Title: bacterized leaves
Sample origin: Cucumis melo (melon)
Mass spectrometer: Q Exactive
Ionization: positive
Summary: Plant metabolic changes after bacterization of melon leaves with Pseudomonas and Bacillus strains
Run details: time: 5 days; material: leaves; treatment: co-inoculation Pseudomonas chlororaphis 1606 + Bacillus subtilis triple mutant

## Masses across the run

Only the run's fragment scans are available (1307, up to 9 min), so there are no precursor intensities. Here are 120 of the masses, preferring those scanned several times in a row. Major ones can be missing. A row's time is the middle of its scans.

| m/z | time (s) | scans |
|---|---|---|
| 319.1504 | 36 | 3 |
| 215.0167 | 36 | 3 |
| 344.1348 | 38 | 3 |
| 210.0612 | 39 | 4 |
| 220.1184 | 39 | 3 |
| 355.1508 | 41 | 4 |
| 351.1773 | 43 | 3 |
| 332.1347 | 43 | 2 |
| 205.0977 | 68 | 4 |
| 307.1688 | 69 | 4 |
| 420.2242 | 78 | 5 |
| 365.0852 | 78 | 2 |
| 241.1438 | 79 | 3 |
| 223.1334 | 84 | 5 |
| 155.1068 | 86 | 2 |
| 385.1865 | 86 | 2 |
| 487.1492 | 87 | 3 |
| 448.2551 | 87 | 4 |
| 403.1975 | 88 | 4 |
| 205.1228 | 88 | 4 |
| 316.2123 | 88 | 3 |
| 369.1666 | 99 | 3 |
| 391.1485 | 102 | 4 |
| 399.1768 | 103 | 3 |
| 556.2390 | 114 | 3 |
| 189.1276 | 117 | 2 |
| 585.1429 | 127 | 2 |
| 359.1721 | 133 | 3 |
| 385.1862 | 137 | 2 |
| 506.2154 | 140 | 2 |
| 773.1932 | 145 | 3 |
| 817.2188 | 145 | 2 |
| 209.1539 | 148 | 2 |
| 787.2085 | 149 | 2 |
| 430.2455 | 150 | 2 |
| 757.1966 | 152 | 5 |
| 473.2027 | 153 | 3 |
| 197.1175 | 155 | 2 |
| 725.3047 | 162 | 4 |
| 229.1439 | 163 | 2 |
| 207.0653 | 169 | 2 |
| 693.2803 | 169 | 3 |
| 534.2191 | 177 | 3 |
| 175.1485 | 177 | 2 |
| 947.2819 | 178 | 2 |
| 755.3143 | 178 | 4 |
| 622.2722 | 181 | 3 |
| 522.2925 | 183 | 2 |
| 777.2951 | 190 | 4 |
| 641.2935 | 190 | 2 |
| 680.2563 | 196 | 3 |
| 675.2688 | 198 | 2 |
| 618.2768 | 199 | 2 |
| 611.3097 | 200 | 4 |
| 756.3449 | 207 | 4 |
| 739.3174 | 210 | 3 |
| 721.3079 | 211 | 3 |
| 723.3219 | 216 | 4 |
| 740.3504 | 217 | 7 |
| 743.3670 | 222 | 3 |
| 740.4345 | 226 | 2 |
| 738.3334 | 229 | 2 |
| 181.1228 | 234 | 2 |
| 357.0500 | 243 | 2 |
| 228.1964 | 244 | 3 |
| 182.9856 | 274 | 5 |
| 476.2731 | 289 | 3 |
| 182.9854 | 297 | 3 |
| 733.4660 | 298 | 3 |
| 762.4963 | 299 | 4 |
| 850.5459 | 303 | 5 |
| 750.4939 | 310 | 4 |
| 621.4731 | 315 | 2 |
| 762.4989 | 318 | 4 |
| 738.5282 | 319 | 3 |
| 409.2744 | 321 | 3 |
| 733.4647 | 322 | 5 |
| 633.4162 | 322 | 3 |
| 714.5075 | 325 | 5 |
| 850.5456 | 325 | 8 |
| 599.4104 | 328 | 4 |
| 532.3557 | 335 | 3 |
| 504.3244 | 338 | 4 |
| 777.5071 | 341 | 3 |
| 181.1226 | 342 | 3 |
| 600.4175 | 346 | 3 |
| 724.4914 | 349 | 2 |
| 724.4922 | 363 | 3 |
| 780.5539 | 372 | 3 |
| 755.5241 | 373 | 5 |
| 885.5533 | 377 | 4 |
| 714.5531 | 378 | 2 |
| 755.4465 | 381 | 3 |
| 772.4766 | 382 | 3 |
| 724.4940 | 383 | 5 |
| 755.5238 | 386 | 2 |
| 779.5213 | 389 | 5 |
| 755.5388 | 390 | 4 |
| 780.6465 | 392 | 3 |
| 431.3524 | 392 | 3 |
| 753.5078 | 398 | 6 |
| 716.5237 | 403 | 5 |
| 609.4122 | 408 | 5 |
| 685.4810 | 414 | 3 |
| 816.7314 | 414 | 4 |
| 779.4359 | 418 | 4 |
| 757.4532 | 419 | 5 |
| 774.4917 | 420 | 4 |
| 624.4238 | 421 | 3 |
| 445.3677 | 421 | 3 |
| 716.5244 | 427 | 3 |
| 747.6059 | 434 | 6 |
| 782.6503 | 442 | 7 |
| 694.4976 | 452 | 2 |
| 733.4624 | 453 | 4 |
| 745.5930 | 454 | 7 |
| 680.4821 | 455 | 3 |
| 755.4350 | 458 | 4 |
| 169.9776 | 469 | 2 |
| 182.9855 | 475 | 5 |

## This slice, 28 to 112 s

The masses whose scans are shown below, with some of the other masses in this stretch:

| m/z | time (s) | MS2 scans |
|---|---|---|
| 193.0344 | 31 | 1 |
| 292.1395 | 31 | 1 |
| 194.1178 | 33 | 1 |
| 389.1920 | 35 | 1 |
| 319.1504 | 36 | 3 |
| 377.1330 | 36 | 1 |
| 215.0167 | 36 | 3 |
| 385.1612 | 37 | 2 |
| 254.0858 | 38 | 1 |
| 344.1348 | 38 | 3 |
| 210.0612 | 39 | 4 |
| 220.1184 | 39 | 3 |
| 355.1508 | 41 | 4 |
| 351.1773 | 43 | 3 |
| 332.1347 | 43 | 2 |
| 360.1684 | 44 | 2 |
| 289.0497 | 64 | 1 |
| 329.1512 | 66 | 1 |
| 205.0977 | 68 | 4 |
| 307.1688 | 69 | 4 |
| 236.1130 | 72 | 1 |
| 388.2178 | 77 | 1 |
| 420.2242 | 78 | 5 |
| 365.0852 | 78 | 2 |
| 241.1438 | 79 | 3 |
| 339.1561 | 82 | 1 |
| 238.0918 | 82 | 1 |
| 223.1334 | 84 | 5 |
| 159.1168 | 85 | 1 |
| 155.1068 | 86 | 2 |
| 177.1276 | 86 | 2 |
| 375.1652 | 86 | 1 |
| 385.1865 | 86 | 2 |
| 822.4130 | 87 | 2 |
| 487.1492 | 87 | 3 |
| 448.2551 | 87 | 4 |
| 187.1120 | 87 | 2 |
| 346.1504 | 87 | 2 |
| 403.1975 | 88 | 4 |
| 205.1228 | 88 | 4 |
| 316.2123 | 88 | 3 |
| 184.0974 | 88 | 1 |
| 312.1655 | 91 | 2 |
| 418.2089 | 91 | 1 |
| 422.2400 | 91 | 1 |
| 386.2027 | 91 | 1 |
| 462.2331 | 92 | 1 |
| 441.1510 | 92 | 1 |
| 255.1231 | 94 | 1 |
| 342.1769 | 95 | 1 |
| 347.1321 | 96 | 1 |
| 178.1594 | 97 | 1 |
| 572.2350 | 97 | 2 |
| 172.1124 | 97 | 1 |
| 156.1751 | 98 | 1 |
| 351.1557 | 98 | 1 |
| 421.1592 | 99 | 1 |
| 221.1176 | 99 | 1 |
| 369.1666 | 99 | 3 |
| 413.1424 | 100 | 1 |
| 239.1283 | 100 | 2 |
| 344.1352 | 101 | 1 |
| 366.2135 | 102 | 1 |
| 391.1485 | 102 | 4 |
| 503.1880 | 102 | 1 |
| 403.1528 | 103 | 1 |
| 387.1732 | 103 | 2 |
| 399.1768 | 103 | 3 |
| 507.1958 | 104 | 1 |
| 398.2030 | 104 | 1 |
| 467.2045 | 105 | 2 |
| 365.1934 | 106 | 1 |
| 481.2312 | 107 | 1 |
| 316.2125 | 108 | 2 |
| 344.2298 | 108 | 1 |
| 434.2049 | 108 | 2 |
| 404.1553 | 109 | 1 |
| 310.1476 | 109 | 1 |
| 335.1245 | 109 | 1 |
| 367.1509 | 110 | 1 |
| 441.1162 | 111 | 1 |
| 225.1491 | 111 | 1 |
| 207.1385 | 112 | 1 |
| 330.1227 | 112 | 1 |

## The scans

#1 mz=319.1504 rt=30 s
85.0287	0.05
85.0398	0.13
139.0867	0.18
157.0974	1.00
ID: Best ion formula, uncertain: C13H23N2O7+.
Assigned peaks: 85.0287 C4H5O2+ | 85.0398 C3H5N2O+ | 139.0867 C7H11N2O+ | 157.0974 C7H13N2O2+

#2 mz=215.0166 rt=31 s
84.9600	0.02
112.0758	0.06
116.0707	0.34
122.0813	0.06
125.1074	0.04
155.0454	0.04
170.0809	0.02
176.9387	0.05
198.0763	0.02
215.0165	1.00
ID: Reads as inorganic or metal-containing ion. A better scan would help confirm this.

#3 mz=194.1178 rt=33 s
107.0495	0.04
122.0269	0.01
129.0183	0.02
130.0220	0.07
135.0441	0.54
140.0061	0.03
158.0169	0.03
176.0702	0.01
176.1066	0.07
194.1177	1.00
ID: Ion C11H16NO2+, likely [M+H]+ of C11H15NO2; structure open.
Structure candidates for C11H15NO2 [M+H]+, most likely first: 2-phenyl-2-(propylamino)acetic acid, CCCNC(C(=O)O)c1ccccc1 (0.09) | 2-phenyl-2-(trimethylazaniumyl)acetate, C[N+](C)(C)C(C(=O)[O-])c1ccccc1 (0.07) | none of these (0.84)
Assigned peaks: 107.0495 C7H7O+ (loss of C4H9NO) | 135.0441 C8H7O2+ (loss of C3H9N) | 176.1066 C11H14NO+ (loss of H2O) | 194.1177 precursor

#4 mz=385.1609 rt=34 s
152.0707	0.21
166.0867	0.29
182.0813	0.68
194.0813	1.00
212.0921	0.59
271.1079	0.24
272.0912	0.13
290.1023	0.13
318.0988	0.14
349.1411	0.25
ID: Ion formula C17H25N2O8+; adduct and structure open. Another ion of the same compound would help confirm this.
Assigned peaks: 152.0707 C8H10NO2+ | 166.0867 C9H12NO2+ | 182.0813 C9H12NO3+ | 194.0813 C10H12NO3+ | 212.0921 C10H14NO4+ | 271.1079 C15H15N2O3+ | 272.0912 C15H14NO4+ | 290.1023 C15H16NO5+ | 318.0988 C16H16NO6+ | 349.1411 C17H21N2O6+ (loss of 2 H2O)

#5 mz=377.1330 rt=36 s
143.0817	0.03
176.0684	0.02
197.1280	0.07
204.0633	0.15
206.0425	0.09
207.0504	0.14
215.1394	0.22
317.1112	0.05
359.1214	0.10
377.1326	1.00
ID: Losses from the precursor: H2O to 359.1214, C2H4O2 to 317.1112. Fragments with one fitting formula: 143.0817 C6H11N2O2+. No confident formula. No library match.

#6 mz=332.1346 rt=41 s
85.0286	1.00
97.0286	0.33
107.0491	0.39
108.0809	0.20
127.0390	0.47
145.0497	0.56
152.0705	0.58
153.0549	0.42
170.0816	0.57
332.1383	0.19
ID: Ion formula C14H22NO8+; adduct and structure open. Class: Organooxygen compounds.
Assigned peaks: 85.0286 C4H5O2+ | 97.0286 C5H5O2+ | 107.0491 C7H7O+ | 127.0390 C6H7O3+ | 145.0497 C6H9O4+ | 152.0705 C8H10NO2+ | 153.0549 C8H9O3+ | 170.0816 C8H12NO3+ | 332.1383 precursor

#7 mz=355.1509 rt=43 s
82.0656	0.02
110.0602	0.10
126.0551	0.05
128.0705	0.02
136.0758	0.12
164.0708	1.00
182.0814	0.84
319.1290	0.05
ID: Best ion formula, uncertain: C16H23N2O7+. Another ion of the same compound would help confirm this.
Assigned peaks: 110.0602 C6H8NO+ | 126.0551 C6H8NO2+ | 136.0758 C8H10NO+ | 164.0708 C9H10NO2+ | 182.0814 C9H12NO3+ | 319.1290 C16H19N2O5+ (loss of 2 H2O)

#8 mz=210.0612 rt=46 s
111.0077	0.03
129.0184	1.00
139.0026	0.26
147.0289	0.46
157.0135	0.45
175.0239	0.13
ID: [M+NH4]+ of Citric acid (C6H8O7); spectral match. O=C(O)CC(O)(CC(=O)O)C(=O)O A positional isomer or stereoisomer could give the same spectrum. (Organic acids and derivatives > Carboxylic acids and derivatives).
Assigned peaks: 111.0077 C5H3O3+ | 129.0184 C5H5O4+ | 147.0289 C5H7O5+ (loss of CH5NO2) | 157.0135 C6H5O5+ (loss of 2 H2O + NH3) | 175.0239 C6H7O6+ (loss of H2O + NH3)

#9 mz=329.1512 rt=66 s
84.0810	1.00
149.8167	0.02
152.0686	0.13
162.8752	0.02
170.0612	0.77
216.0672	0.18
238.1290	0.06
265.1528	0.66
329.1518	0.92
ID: Best ion formula, uncertain: C13H26N2NaO4S+.
Assigned peaks: 84.0810 C5H10N+ | 152.0686 C6H11NNaO2+ | 216.0672 C7H15NNaO3S+ | 265.1528 C12H22N2NaO3+ (loss of CH4OS) | 329.1518 precursor

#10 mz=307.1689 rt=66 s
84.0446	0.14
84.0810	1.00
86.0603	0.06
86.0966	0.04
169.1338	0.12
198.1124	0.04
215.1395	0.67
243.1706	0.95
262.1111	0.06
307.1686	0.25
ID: Formula candidates: C13H27N2O4S+ 0.85. If right, neutral C13H26N2O4S, [M+H]+. Assuming C13H27N2O4S+: fragments: 262.1111 C11H20NO4S+, 243.1706 C12H23N2O3+, 215.1395 C10H19N2O3+, 169.1338 C9H17N2O+, 86.0603 C4H8NO+, 84.0810 C5H10N+, 84.0446 C4H6NO+. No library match.

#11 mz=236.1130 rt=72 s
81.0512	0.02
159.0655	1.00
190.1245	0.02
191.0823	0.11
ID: [M+NH4]+ of C9H14O6, probably triacetin, CC(=O)OCC(COC(C)=O)OC(C)=O. A better scan would help confirm this.
Structure candidates for C9H14O6 [M+NH4]+, most likely first: triacetin, CC(=O)OCC(COC(C)=O)OC(C)=O (0.76) | 1,1-diacetyloxypropan-2-yl acetate, CC(=O)OC(C)C(OC(C)=O)OC(C)=O (0.04) | none of these (0.20)
Assigned peaks: 159.0655 C7H11O4+ (loss of C2H7NO2)

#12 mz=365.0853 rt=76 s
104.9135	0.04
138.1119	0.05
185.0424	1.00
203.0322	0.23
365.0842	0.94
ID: Ion C15H18NaO9+, likely [M+Na]+ of C15H18O9; structure open.
Assigned peaks: 185.0424 C6H10NaO5+ | 203.0322 C9H8NaO4+ | 365.0842 precursor

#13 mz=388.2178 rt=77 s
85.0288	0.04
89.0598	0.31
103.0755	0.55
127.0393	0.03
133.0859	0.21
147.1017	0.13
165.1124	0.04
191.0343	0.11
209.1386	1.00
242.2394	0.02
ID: Ion C15H34NO10+, likely [M+NH4]+ of C15H30O10; structure open. Class: Organooxygen compounds.
Structure candidates for C15H30O10 [M+NH4]+, most likely first: COCCOCCOCCOCCOC1OC(CO)C(O)C(O)C1O (in silico) (0.22) | none of these (0.78)
Assigned peaks: 85.0288 C4H5O2+ | 89.0598 C4H9O2+ | 103.0755 C5H11O2+ | 133.0859 C6H13O3+ | 147.1017 C7H15O3+ | 165.1124 C7H17O4+ | 191.0343 C10H7O4+ | 209.1386 C9H21O5+

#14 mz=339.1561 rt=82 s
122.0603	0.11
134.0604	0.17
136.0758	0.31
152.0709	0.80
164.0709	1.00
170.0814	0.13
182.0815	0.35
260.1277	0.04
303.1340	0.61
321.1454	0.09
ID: Ion formula C16H23N2O6+; adduct and structure open.
Assigned peaks: 122.0603 C7H8NO+ | 134.0604 C8H8NO+ | 136.0758 C8H10NO+ | 152.0709 C8H10NO2+ | 164.0709 C9H10NO2+ | 170.0814 C8H12NO3+ | 182.0815 C9H12NO3+ | 303.1340 C16H19N2O4+ (loss of 2 H2O) | 321.1454 C16H21N2O5+ (loss of H2O)

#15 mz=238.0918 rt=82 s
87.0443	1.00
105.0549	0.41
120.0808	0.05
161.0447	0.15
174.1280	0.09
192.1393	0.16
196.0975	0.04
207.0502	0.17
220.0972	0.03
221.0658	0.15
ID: Ion C8H16NO7+, likely [M+NH4]+ of C8H12O7; structure open. Class: Carboxylic acids and derivatives.
Assigned peaks: 87.0443 C4H7O2+ | 105.0549 C4H9O3+ | 161.0447 C6H9O5+ (loss of C2H7NO2) | 207.0502 C7H11O7+ (loss of CH5N) | 221.0658 C8H13O7+ (loss of NH3)

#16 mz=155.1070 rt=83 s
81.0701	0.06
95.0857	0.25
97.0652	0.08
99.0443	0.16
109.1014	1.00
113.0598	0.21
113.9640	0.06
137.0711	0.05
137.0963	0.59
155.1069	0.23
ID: Ion C9H15O2+, likely [M+H]+ of C9H14O2; structure open.
Structure candidates for C9H14O2 [M+H]+, most likely first: 2-nonen-4-olide, CCCCCC1C=CC(=O)O1 (0.43) | 2-butan-2-yl-2,3-dihydropyran-6-one, CCC(C)C1CC=CC(=O)O1 (0.05) | 2-butyl-3-methyl-2H-furan-5-one, CCCCC1OC(=O)C=C1C (0.03) | none of these (0.49)
Assigned peaks: 81.0701 C6H9+ (loss of C3H6O2) | 95.0857 C7H11+ (loss of C2H4O2) | 97.0652 C6H9O+ (loss of C3H6O) | 99.0443 C5H7O2+ (loss of C4H8) | 109.1014 C8H13+ (loss of CH2O2) | 113.0598 C6H9O2+ (loss of C3H6) | 137.0963 C9H13O+ (loss of H2O) | 155.1069 precursor

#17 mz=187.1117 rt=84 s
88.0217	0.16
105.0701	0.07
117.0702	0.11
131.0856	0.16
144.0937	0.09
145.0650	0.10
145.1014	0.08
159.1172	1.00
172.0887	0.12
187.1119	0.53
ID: Ion formula C13H15O+; adduct and structure open.
Assigned peaks: 105.0701 C8H9+ (loss of C5H6O) | 117.0702 C9H9+ (loss of C4H6O) | 131.0856 C10H11+ (loss of C3H4O) | 145.0650 C10H9O+ (loss of C3H6) | 145.1014 C11H13+ (loss of C2H2O) | 159.1172 C12H15+ (loss of CO) | 172.0887 C12H12O+• | 187.1119 precursor

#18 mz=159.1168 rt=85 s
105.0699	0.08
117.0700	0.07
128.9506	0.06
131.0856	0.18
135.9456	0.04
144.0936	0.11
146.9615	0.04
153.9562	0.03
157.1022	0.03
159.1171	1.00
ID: Ion formula C12H15+; adduct and structure open.
Structure candidates for C12H16O [M+H-H2O]+, most likely first: 4,6-dimethyl-1,2,3,4-tetrahydronaphthalen-1-ol, Cc1ccc2c(c1)C(C)CCC2O (0.09) | 1,6-dimethyl-3,4-dihydro-2H-naphthalen-1-ol, Cc1ccc2c(c1)CCCC2(C)O (0.09) | 4,5-dimethyl-1,2,3,4-tetrahydronaphthalen-1-ol, Cc1cccc2c1C(C)CCC2O (0.05) | 2,2,5-trimethyl-1,3-dihydroinden-1-ol, Cc1ccc2c(c1)CC(C)(C)C2O (0.03) | none of these (0.74)
Assigned peaks: 105.0699 C8H9+ (loss of C4H6) | 117.0700 C9H9+ (loss of C3H6) | 131.0856 C10H11+ (loss of C2H4) | 144.0936 C11H12+• | 159.1171 precursor

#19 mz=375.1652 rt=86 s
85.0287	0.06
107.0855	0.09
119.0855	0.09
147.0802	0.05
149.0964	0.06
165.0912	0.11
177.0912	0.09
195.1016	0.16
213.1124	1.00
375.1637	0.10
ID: Ion C17H27O9+, likely [M+H]+ of C17H26O9; structure open.
Assigned peaks: 85.0287 C4H5O2+ | 107.0855 C8H11+ | 119.0855 C9H11+ | 147.0802 C10H11O+ | 149.0964 C10H13O+ | 165.0912 C10H13O2+ | 177.0912 C11H13O2+ | 195.1016 C11H15O3+ | 213.1124 C11H17O4+ | 375.1637 precursor

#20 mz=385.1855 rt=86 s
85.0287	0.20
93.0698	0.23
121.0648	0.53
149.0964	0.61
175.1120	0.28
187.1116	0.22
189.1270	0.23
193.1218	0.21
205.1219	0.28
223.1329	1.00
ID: Best ion formula, uncertain: C19H29O8+.
Assigned peaks: 85.0287 C4H5O2+ | 93.0698 C7H9+ | 121.0648 C8H9O+ | 149.0964 C10H13O+ | 175.1120 C12H15O+ | 187.1116 C13H15O+ | 189.1270 C13H17O+ | 193.1218 C12H17O2+ | 205.1219 C13H17O2+ | 223.1329 C13H19O3+

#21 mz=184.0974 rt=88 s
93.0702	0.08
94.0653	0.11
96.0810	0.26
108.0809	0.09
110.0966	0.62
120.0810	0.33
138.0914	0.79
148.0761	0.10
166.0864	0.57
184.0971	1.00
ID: Ion C9H14NO3+, likely [M+H]+ of C9H13NO3; structure open.
Structure candidates for C9H13NO3 [M+H]+, most likely first: 2-(2,5-dimethylpyrrol-1-yl)-3-hydroxypropanoic acid, Cc1ccc(C)n1C(CO)C(=O)O (0.44) | 3-(2,4-dimethyl-1H-pyrrol-3-yl)-2-hydroxypropanoic acid, Cc1c[nH]c(C)c1CC(O)C(=O)O (0.20) | none of these (0.36)
Assigned peaks: 93.0702 C7H9+ (loss of C2H5NO3) | 94.0653 C6H8N+ (loss of C3H6O3) | 96.0810 C6H10N+ (loss of C3H4O3) | 108.0809 C7H10N+ (loss of C2H4O3) | 110.0966 C7H12N+ (loss of C2H2O3) | 120.0810 C8H10N+ (loss of CH2O2 + H2O) | 138.0914 C8H12NO+ (loss of CH2O2) | 148.0761 C9H10NO+ (loss of 2 H2O) | 166.0864 C9H12NO2+ (loss of H2O) | 184.0971 precursor

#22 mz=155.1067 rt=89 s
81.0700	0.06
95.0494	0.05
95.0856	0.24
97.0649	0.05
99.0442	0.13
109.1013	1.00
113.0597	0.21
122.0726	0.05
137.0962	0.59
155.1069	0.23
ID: Ion C9H15O2+, likely [M+H]+ of C9H14O2; structure open.
Structure candidates for C9H14O2 [M+H]+, most likely first: 2-nonen-4-olide, CCCCCC1C=CC(=O)O1 (0.43) | 2-butan-2-yl-2,3-dihydropyran-6-one, CCC(C)C1CC=CC(=O)O1 (0.05) | 2-butyl-3-methyl-2H-furan-5-one, CCCCC1OC(=O)C=C1C (0.03) | none of these (0.49)
Assigned peaks: 81.0700 C6H9+ (loss of C3H6O2) | 95.0494 C6H7O+ (loss of C3H8O) | 95.0856 C7H11+ (loss of C2H4O2) | 97.0649 C6H9O+ (loss of C3H6O) | 99.0442 C5H7O2+ (loss of C4H8) | 109.1013 C8H13+ (loss of CH2O2) | 113.0597 C6H9O2+ (loss of C3H6) | 137.0962 C9H13O+ (loss of H2O) | 155.1069 precursor

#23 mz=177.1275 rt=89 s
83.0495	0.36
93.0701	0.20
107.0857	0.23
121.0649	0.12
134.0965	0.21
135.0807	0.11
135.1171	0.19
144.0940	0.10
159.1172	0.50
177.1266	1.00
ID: Ion formula C12H17O+; adduct and structure open.
Assigned peaks: 83.0495 C5H7O+ (loss of C7H10) | 93.0701 C7H9+ (loss of C5H8O) | 107.0857 C8H11+ (loss of C4H6O) | 121.0649 C8H9O+ (loss of C4H8) | 135.0807 C9H11O+ (loss of C3H6) | 135.1171 C10H15+ (loss of C2H2O) | 144.0940 C11H12+• | 159.1172 C12H15+ (loss of H2O) | 177.1266 precursor

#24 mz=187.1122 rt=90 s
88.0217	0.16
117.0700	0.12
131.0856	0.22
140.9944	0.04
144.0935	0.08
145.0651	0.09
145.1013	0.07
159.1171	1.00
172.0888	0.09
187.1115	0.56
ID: Ion formula C13H15O+; adduct and structure open.
Assigned peaks: 117.0700 C9H9+ (loss of C4H6O) | 131.0856 C10H11+ (loss of C3H4O) | 145.0651 C10H9O+ (loss of C3H6) | 145.1013 C11H13+ (loss of C2H2O) | 159.1171 C12H15+ (loss of CO) | 187.1115 precursor

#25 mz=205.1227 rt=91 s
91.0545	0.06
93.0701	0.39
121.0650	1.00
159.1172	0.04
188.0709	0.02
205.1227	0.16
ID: Ion formula C13H17O2+; adduct and structure open.
Assigned peaks: 91.0545 C7H7+ | 93.0701 C7H9+ | 121.0650 C8H9O+ (loss of C5H8O) | 159.1172 C12H15+ (loss of CH2O2) | 205.1227 precursor

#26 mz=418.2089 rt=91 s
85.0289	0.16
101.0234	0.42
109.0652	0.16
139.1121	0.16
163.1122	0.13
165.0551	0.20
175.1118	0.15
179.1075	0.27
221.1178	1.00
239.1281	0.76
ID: Best ion formula, uncertain: C19H32NO9+.
Assigned peaks: 85.0289 C4H5O2+ | 101.0234 C4H5O3+ | 109.0652 C7H9O+ | 139.1121 C9H15O+ | 163.1122 C11H15O+ | 165.0551 C9H9O3+ | 175.1118 C12H15O+ | 179.1075 C11H15O2+ | 221.1178 C13H17O3+ | 239.1281 C13H19O4+

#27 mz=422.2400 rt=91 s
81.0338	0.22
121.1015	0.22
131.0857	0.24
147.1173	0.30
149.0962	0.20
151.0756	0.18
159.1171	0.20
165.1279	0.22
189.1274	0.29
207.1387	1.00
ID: Ion C19H36NO9+, likely [M+NH4]+ of C19H32O9; structure open.
Assigned peaks: 81.0338 C5H5O+ | 121.1015 C9H13+ | 131.0857 C10H11+ | 147.1173 C11H15+ | 149.0962 C10H13O+ | 151.0756 C9H11O2+ | 159.1171 C12H15+ | 165.1279 C11H17O+ | 189.1274 C13H17O+ | 207.1387 C13H19O2+

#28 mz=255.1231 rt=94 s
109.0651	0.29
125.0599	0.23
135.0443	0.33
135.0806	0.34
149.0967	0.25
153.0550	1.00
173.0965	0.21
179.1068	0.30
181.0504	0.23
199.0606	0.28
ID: Ion C13H19O5+, likely [M+H]+ of C13H18O5; structure open.
Assigned peaks: 109.0651 C7H9O+ | 125.0599 C7H9O2+ | 135.0443 C8H7O2+ | 135.0806 C9H11O+ | 149.0967 C10H13O+ | 153.0550 C8H9O3+ | 173.0965 C12H13O+ | 179.1068 C11H15O2+ (loss of C2H4O3) | 181.0504 C9H9O4+ (loss of C4H10O) | 199.0606 C9H11O5+ (loss of C4H8)

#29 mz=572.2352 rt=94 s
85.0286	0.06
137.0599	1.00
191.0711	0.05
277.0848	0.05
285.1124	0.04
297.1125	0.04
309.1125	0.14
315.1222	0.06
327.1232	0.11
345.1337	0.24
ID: Ion C26H38NO13+, likely [M+NH4]+ of C26H34O13; structure open.
Structure candidates for C26H34O13 [M+NH4]+, most likely first: COc1cc(C2OCC(O)(Cc3ccc(OC4OC(CO)C(O)C(O)C4O)c(OC)c3)C2(O)CO)ccc1O (0.06) | COc1cc(CC2(O)COC(c3ccc(OC4OC(CO)C(O)C(O)C4O)c(OC)c3)C2(O)CO)ccc1O (0.04) | none of these (0.90)
Assigned peaks: 85.0286 C4H5O2+ | 137.0599 C8H9O2+ | 191.0711 C11H11O3+ | 297.1125 C18H17O4+ | 309.1125 C19H17O4+ | 315.1222 C18H19O5+ | 345.1337 C19H21O6+

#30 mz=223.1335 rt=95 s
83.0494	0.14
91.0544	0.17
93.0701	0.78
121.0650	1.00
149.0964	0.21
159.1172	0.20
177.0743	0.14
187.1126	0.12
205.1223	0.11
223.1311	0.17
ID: Ion formula C13H19O3+; adduct and structure open.
Assigned peaks: 83.0494 C5H7O+ | 91.0544 C7H7+ | 93.0701 C7H9+ | 121.0650 C8H9O+ | 149.0964 C10H13O+ (loss of C3H6O2) | 159.1172 C12H15+ (loss of CH2O2 + H2O) | 187.1126 C13H15O+ (loss of 2 H2O) | 205.1223 C13H17O2+ (loss of H2O) | 223.1311 precursor

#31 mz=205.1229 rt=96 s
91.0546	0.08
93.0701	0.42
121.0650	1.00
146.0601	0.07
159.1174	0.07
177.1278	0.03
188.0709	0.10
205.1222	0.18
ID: Ion formula C13H17O2+; adduct and structure open.
Assigned peaks: 91.0546 C7H7+ | 93.0701 C7H9+ | 121.0650 C8H9O+ (loss of C5H8O) | 159.1174 C12H15+ (loss of CH2O2) | 205.1222 precursor

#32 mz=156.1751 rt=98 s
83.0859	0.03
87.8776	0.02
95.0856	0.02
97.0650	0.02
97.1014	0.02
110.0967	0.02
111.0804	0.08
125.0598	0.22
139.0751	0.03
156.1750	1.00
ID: Best ion formula, uncertain: C10H22N+.

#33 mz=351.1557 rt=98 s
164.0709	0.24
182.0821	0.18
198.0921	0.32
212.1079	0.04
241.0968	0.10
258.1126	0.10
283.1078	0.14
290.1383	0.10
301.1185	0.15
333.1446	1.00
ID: Best ion formula, uncertain: C17H23N2O6+.
Assigned peaks: 164.0709 C9H10NO2+ | 182.0821 C9H12NO3+ | 198.0921 C13H12NO+ | 212.1079 C14H14NO+ | 241.0968 C14H13N2O2+ | 258.1126 C15H16NO3+ (loss of C2H7NO3) | 283.1078 C16H15N2O3+ | 290.1383 C16H20NO4+ (loss of CH3NO2) | 301.1185 C16H17N2O4+ | 333.1446 C17H21N2O5+ (loss of H2O)

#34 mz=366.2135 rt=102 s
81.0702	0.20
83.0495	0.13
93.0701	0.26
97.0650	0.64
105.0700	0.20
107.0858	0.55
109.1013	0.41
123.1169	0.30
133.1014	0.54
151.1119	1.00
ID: Best ion formula, uncertain: C16H32NO8+.
Assigned peaks: 81.0702 C6H9+ | 83.0495 C5H7O+ | 93.0701 C7H9+ | 97.0650 C6H9O+ | 105.0700 C8H9+ | 107.0858 C8H11+ | 109.1013 C8H13+ | 123.1169 C9H15+ | 133.1014 C10H13+ | 151.1119 C10H15O+

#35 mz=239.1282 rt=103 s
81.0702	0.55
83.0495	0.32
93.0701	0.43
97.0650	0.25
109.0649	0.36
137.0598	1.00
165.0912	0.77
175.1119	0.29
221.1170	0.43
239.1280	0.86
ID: Ion C13H19O4+, likely [M+H]+ of C13H18O4; structure open.
Assigned peaks: 81.0702 C6H9+ | 83.0495 C5H7O+ | 93.0701 C7H9+ | 97.0650 C6H9O+ | 109.0649 C7H9O+ | 137.0598 C8H9O2+ | 165.0912 C10H13O2+ (loss of C3H6O2) | 175.1119 C12H15O+ (loss of CH2O2 + H2O) | 221.1170 C13H17O3+ (loss of H2O) | 239.1280 precursor

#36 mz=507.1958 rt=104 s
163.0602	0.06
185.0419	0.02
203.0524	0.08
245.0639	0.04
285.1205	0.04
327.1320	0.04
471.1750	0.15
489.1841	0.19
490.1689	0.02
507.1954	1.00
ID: Ion C22H32N2NaO10+, likely [M+Na]+ of C22H32N2O10; structure open.
Assigned peaks: 163.0602 C6H11O5+ | 185.0419 C6H10NaO5+ | 203.0524 C6H12NaO6+ | 245.0639 C8H14NaO7+ | 285.1205 C14H18N2NaO3+ | 327.1320 C16H20N2NaO4+ | 489.1841 C22H30N2NaO9+ (loss of H2O) | 490.1689 C22H29NNaO10+ (loss of NH3) | 507.1954 precursor

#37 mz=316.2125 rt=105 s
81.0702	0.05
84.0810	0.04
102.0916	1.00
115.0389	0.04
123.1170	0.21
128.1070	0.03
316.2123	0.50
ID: Ion C16H30NO5+, likely [M+H]+ of C16H29NO5; structure open. Class: Fatty Acyls.
Structure candidates for C16H29NO5 [M+H]+, most likely first: COC(=O)CCC(=O)OCCN1C(C)(C)CC(O)CC1(C)C (0.11) | CC1(C)CC(OC(=O)CCCC(=O)O)CC(C)(C)N1CCO (in silico) (0.03) | COC(=O)CCC(=O)OC1CC(C)(C)N(CCO)C(C)(C)C1 (in silico) (0.03) | none of these (0.83)
Assigned peaks: 81.0702 C6H9+ | 84.0810 C5H10N+ | 102.0916 C5H12NO+ | 115.0389 C5H7O3+ | 123.1170 C9H15+ | 316.2123 precursor

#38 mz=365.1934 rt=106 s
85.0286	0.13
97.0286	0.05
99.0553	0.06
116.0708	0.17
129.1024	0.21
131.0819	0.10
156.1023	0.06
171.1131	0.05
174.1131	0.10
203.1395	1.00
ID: Losses from the precursor: C6H10O5 to 203.1395. Fragments with one fitting formula: 174.1131 C8H16NO3+, 171.1131 C8H15N2O2+, 156.1023 C8H14NO2+, 131.0819 C5H11N2O2+, 129.1024 C6H13N2O+, 116.0708 C5H10NO2+, 99.0553 C4H7N2O+, 85.0286 C4H5O2+. Formula candidates: C15H29N2O8+ 0.19; C16H33N2O3S2+ 0.09. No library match.

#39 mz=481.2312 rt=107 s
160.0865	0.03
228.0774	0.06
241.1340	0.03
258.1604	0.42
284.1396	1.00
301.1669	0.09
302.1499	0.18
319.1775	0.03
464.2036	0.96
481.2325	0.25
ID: Losses from the precursor: NH3 to 464.2036. Formula candidates: C23H37N4O3S2+ 0.44; C22H33N4O8+ 0.37; C25H34N2NaO6+ 0.13. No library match.

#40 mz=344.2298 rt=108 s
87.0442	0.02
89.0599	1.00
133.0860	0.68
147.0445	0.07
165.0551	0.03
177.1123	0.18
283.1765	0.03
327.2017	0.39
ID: C14H30O8, seen as [M+NH4]+; assigned to heptaethylene glycol, OCCOCCOCCOCCOCCOCCOCCO. Class: Organooxygen compounds.
Structure candidates for C14H30O8 [M+NH4]+, most likely first: heptaethylene glycol, OCCOCCOCCOCCOCCOCCOCCO (0.96) | none of these (0.04)
Assigned peaks: 89.0599 C4H9O2+ (piece *CCOCCO) | 133.0860 C6H13O3+ (piece *CCOCCOCCO) | 147.0445 C9H7O2+ | 177.1123 C8H17O4+ (piece *CCOCCOCCOCCO) | 327.2017 C14H31O8+ (loss of NH3)

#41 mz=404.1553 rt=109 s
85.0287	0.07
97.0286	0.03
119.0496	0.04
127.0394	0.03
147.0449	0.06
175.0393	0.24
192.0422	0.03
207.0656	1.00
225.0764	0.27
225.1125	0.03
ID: Ion C17H26NO10+, likely [M+NH4]+ of C17H22O10; structure open. Class: Organooxygen compounds.
Structure candidates for C17H22O10 [M+NH4]+, most likely first: Sinapic acid O-glucoside, COc1cc(C=CC(=O)O)cc(OC)c1OC1OC(CO)C(O)C(O)C1O (0.44) | Sinapoylhexoside, COc1cc(C=CC(=O)OC2OC(CO)C(O)C(O)C2O)cc(OC)c1O (0.40) | none of these (0.16)
Assigned peaks: 85.0287 C4H5O2+ | 147.0449 C9H7O2+ | 175.0393 C10H7O3+ | 207.0656 C11H11O4+ | 225.0764 C11H13O5+

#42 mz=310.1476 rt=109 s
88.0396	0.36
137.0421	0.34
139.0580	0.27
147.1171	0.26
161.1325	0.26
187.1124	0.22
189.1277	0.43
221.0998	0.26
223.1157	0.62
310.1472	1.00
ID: Ion formula C16H24NO3S+; adduct and structure open.
Assigned peaks: 88.0396 C3H6NO2+ | 137.0421 C8H9S+ | 139.0580 C8H11S+ | 147.1171 C11H15+ | 161.1325 C12H17+ | 187.1124 C13H15O+ | 189.1277 C13H17O+ | 221.0998 C13H17OS+ (loss of C3H7NO2) | 223.1157 C13H19OS+ (loss of C3H5NO2) | 310.1472 precursor

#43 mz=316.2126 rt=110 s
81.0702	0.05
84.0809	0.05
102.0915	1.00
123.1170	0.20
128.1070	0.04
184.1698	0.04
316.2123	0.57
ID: Ion C16H30NO5+, likely [M+H]+ of C16H29NO5; structure open. Class: Fatty Acyls.
Structure candidates for C16H29NO5 [M+H]+, most likely first: COC(=O)CCC(=O)OCCN1C(C)(C)CC(O)CC1(C)C (0.11) | CC1(C)CC(OC(=O)CCCC(=O)O)CC(C)(C)N1CCO (in silico) (0.03) | COC(=O)CCC(=O)OC1CC(C)(C)N(CCO)C(C)(C)C1 (in silico) (0.03) | none of these (0.83)
Assigned peaks: 81.0702 C6H9+ | 84.0809 C5H10N+ | 102.0915 C5H12NO+ | 123.1170 C9H15+ | 316.2123 precursor

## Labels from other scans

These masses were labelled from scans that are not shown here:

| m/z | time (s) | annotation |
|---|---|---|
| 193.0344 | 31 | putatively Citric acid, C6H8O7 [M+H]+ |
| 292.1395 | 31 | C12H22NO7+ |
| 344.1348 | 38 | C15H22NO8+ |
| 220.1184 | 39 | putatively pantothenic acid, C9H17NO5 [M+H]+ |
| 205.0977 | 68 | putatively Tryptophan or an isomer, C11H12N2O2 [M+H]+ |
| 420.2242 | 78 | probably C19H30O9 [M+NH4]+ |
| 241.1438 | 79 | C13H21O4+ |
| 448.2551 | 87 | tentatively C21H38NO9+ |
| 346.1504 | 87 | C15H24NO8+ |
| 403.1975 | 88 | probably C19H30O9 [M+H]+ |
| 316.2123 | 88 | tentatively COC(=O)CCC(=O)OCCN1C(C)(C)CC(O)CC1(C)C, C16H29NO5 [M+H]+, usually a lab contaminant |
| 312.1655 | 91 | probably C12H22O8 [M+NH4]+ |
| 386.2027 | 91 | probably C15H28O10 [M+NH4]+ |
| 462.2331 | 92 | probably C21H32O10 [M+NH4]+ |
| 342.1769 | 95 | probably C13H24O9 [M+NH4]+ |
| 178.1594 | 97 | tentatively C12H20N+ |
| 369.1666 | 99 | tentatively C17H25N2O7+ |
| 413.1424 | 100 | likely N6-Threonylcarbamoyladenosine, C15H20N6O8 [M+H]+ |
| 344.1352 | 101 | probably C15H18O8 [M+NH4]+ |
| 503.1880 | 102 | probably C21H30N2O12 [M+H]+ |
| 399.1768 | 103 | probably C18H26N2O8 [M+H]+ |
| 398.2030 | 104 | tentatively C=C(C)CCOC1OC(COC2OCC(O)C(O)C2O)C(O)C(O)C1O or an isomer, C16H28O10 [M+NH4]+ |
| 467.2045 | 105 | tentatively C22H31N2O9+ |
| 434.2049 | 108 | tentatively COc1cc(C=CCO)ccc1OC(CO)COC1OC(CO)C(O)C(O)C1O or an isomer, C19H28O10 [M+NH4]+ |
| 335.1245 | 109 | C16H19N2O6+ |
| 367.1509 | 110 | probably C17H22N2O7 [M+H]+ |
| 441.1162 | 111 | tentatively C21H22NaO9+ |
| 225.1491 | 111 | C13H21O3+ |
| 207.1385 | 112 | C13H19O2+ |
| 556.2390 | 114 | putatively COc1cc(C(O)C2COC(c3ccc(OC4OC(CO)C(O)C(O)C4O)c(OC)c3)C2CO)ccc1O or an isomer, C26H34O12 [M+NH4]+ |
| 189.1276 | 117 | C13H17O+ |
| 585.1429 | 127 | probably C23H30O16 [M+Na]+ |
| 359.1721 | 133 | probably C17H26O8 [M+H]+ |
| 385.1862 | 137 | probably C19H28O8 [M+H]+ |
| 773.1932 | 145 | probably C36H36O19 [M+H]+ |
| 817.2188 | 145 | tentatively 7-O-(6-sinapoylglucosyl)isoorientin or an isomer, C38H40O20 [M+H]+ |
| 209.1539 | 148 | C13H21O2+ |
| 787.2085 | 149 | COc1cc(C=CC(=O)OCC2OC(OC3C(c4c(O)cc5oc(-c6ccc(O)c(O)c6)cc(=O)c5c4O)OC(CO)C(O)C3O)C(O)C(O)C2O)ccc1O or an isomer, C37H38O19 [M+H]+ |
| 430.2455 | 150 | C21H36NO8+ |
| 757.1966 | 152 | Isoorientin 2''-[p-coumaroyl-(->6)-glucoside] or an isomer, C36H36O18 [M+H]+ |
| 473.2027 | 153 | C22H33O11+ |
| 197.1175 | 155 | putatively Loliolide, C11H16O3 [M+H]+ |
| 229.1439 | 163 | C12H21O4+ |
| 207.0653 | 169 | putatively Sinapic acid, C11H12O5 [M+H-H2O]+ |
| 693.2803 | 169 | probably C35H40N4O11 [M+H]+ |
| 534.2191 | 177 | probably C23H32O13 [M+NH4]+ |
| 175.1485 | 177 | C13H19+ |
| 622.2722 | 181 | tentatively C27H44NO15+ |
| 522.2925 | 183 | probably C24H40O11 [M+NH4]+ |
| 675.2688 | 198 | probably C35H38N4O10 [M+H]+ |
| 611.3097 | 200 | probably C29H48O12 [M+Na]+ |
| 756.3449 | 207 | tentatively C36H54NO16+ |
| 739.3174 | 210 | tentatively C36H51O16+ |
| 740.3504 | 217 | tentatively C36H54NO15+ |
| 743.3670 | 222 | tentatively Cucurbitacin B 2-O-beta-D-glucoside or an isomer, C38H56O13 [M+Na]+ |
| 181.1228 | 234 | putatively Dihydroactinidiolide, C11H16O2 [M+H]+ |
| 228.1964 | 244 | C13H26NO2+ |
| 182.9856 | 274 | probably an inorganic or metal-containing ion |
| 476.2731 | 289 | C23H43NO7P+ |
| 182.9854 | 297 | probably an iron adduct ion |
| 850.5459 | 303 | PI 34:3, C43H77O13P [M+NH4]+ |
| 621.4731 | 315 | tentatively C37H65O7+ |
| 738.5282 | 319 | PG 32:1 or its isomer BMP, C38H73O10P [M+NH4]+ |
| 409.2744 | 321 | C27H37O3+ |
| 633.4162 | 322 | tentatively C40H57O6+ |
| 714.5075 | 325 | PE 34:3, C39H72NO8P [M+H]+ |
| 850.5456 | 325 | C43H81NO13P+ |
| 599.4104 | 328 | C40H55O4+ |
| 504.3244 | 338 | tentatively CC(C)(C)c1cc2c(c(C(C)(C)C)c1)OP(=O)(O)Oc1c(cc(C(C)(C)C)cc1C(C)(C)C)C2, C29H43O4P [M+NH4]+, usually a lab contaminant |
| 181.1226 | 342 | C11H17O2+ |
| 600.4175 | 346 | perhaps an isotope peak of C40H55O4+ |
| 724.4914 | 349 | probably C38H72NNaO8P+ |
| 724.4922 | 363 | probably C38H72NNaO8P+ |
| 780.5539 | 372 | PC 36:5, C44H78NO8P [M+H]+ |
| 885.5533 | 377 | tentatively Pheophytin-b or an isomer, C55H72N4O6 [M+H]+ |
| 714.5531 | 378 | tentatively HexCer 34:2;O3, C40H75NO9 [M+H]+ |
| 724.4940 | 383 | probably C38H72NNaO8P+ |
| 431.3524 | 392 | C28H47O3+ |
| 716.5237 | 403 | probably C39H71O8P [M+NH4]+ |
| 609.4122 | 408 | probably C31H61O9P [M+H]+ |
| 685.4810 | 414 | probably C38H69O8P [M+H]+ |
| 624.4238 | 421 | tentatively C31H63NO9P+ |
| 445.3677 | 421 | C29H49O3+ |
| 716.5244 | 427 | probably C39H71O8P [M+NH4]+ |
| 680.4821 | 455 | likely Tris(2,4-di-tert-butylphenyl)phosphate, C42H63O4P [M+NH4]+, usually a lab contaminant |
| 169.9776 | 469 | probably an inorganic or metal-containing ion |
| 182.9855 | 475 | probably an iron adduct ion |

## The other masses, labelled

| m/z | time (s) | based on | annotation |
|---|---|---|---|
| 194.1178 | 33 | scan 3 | probably C11H15NO2 [M+H]+ |
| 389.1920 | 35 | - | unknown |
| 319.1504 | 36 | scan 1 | tentatively C13H23N2O7+ |
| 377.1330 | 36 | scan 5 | unknown |
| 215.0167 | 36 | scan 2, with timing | probably [M+Na]+ of the molecule that gives 210.0612 (putatively Citric acid) |
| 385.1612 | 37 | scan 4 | probably C17H25N2O8+ |
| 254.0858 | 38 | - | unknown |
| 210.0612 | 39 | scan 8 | putatively Citric acid, C6H8O7 [M+NH4]+ |
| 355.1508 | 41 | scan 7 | tentatively C16H23N2O7+ |
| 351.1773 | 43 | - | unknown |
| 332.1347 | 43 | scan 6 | C14H22NO8+ |
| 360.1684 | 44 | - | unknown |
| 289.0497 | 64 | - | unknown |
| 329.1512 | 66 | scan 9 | tentatively C13H26N2NaO4S+ |
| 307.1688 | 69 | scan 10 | unknown |
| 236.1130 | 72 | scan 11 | likely triacetin, C9H14O6 [M+NH4]+ |
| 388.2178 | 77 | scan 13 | probably C15H30O10 [M+NH4]+ |
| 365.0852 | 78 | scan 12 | probably C15H18O9 [M+Na]+ |
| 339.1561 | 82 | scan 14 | C16H23N2O6+ |
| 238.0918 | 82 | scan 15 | probably C8H12O7 [M+NH4]+ |
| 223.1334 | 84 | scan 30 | C13H19O3+ |
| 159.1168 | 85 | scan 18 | C12H15+ |
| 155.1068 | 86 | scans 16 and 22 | probably C9H14O2 [M+H]+ |
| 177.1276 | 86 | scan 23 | C12H17O+ |
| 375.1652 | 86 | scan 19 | probably C17H26O9 [M+H]+ |
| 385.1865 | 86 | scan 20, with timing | probably [M+H-H2O]+ of the molecule that gives 403.1975 (C19H30O9) |
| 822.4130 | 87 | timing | probably [2M+NH4]+ of the molecule that gives 403.1975 (C19H30O9) |
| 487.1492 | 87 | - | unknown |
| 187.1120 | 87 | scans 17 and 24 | C13H15O+ |
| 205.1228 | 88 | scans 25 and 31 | C13H17O2+ |
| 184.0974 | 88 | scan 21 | probably C9H13NO3 [M+H]+ |
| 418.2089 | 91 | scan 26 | tentatively C19H32NO9+ |
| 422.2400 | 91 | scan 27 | probably C19H32O9 [M+NH4]+ |
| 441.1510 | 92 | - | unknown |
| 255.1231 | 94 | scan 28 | probably C13H18O5 [M+H]+ |
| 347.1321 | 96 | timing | probably [M+Na]+ of the molecule that gives 342.1769 (C13H24O9) |
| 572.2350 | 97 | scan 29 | probably C26H34O13 [M+NH4]+ |
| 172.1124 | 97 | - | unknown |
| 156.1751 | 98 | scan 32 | tentatively C10H22N+ |
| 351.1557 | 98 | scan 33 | tentatively C17H23N2O6+ |
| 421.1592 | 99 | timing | probably [M+Na]+ of the molecule that gives 399.1768 (C18H26N2O8) |
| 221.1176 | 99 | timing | probably [M+H-H2O]+ of the molecule that gives 239.1283 (C13H18O4) |
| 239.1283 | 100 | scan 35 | probably C13H18O4 [M+H]+ |
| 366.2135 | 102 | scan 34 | tentatively C16H32NO8+ |
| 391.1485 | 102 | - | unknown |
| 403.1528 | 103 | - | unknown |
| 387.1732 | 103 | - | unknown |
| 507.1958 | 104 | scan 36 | probably C22H32N2O10 [M+Na]+ |
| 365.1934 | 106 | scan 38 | unknown |
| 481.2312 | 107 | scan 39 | unknown |
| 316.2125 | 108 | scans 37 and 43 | probably C16H29NO5 [M+H]+ |
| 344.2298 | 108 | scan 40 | heptaethylene glycol, C14H30O8 [M+NH4]+, usually a lab contaminant |
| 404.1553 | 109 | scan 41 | probably C17H22O10 [M+NH4]+ |
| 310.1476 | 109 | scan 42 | C16H24NO3S+ |
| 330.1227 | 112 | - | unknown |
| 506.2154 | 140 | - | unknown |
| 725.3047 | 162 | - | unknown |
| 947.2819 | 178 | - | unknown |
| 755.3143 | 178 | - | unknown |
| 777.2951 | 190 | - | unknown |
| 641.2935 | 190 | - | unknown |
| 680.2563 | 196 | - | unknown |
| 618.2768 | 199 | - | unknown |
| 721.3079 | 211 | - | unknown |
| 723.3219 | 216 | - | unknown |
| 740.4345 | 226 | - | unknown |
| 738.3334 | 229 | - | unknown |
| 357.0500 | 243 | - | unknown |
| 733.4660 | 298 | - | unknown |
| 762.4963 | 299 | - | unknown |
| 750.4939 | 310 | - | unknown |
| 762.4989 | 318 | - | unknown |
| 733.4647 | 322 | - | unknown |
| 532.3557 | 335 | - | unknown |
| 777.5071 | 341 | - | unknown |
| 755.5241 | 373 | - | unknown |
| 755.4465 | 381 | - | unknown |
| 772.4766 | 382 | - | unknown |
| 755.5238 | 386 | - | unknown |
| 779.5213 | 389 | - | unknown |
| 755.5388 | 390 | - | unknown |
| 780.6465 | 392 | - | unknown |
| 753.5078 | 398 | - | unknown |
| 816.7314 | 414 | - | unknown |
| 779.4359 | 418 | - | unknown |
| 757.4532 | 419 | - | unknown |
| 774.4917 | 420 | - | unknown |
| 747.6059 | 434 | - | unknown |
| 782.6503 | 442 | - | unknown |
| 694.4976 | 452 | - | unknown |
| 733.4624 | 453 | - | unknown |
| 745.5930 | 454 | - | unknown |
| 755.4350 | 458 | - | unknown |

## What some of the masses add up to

- At 39 s, 2 masses probably come from one molecule, putatively Citric acid (C6H8O7): 210.0612 [M+NH4]+ and 215.0167 [M+Na]+.
- At 88 s, 3 masses probably come from one molecule, C19H30O9: 403.1975 [M+H]+, 385.1865 [M+H-H2O]+ and 822.4130 [2M+NH4]+.
- At 95 s, 2 masses probably come from one molecule, C13H24O9: 342.1769 [M+NH4]+ and 347.1321 [M+Na]+.
- At 100 s, 2 masses probably come from one molecule, C13H18O4: 239.1283 [M+H]+ and 221.1176 [M+H-H2O]+.
- At 103 s, 2 masses probably come from one molecule, C18H26N2O8: 399.1768 [M+H]+ and 421.1592 [M+Na]+.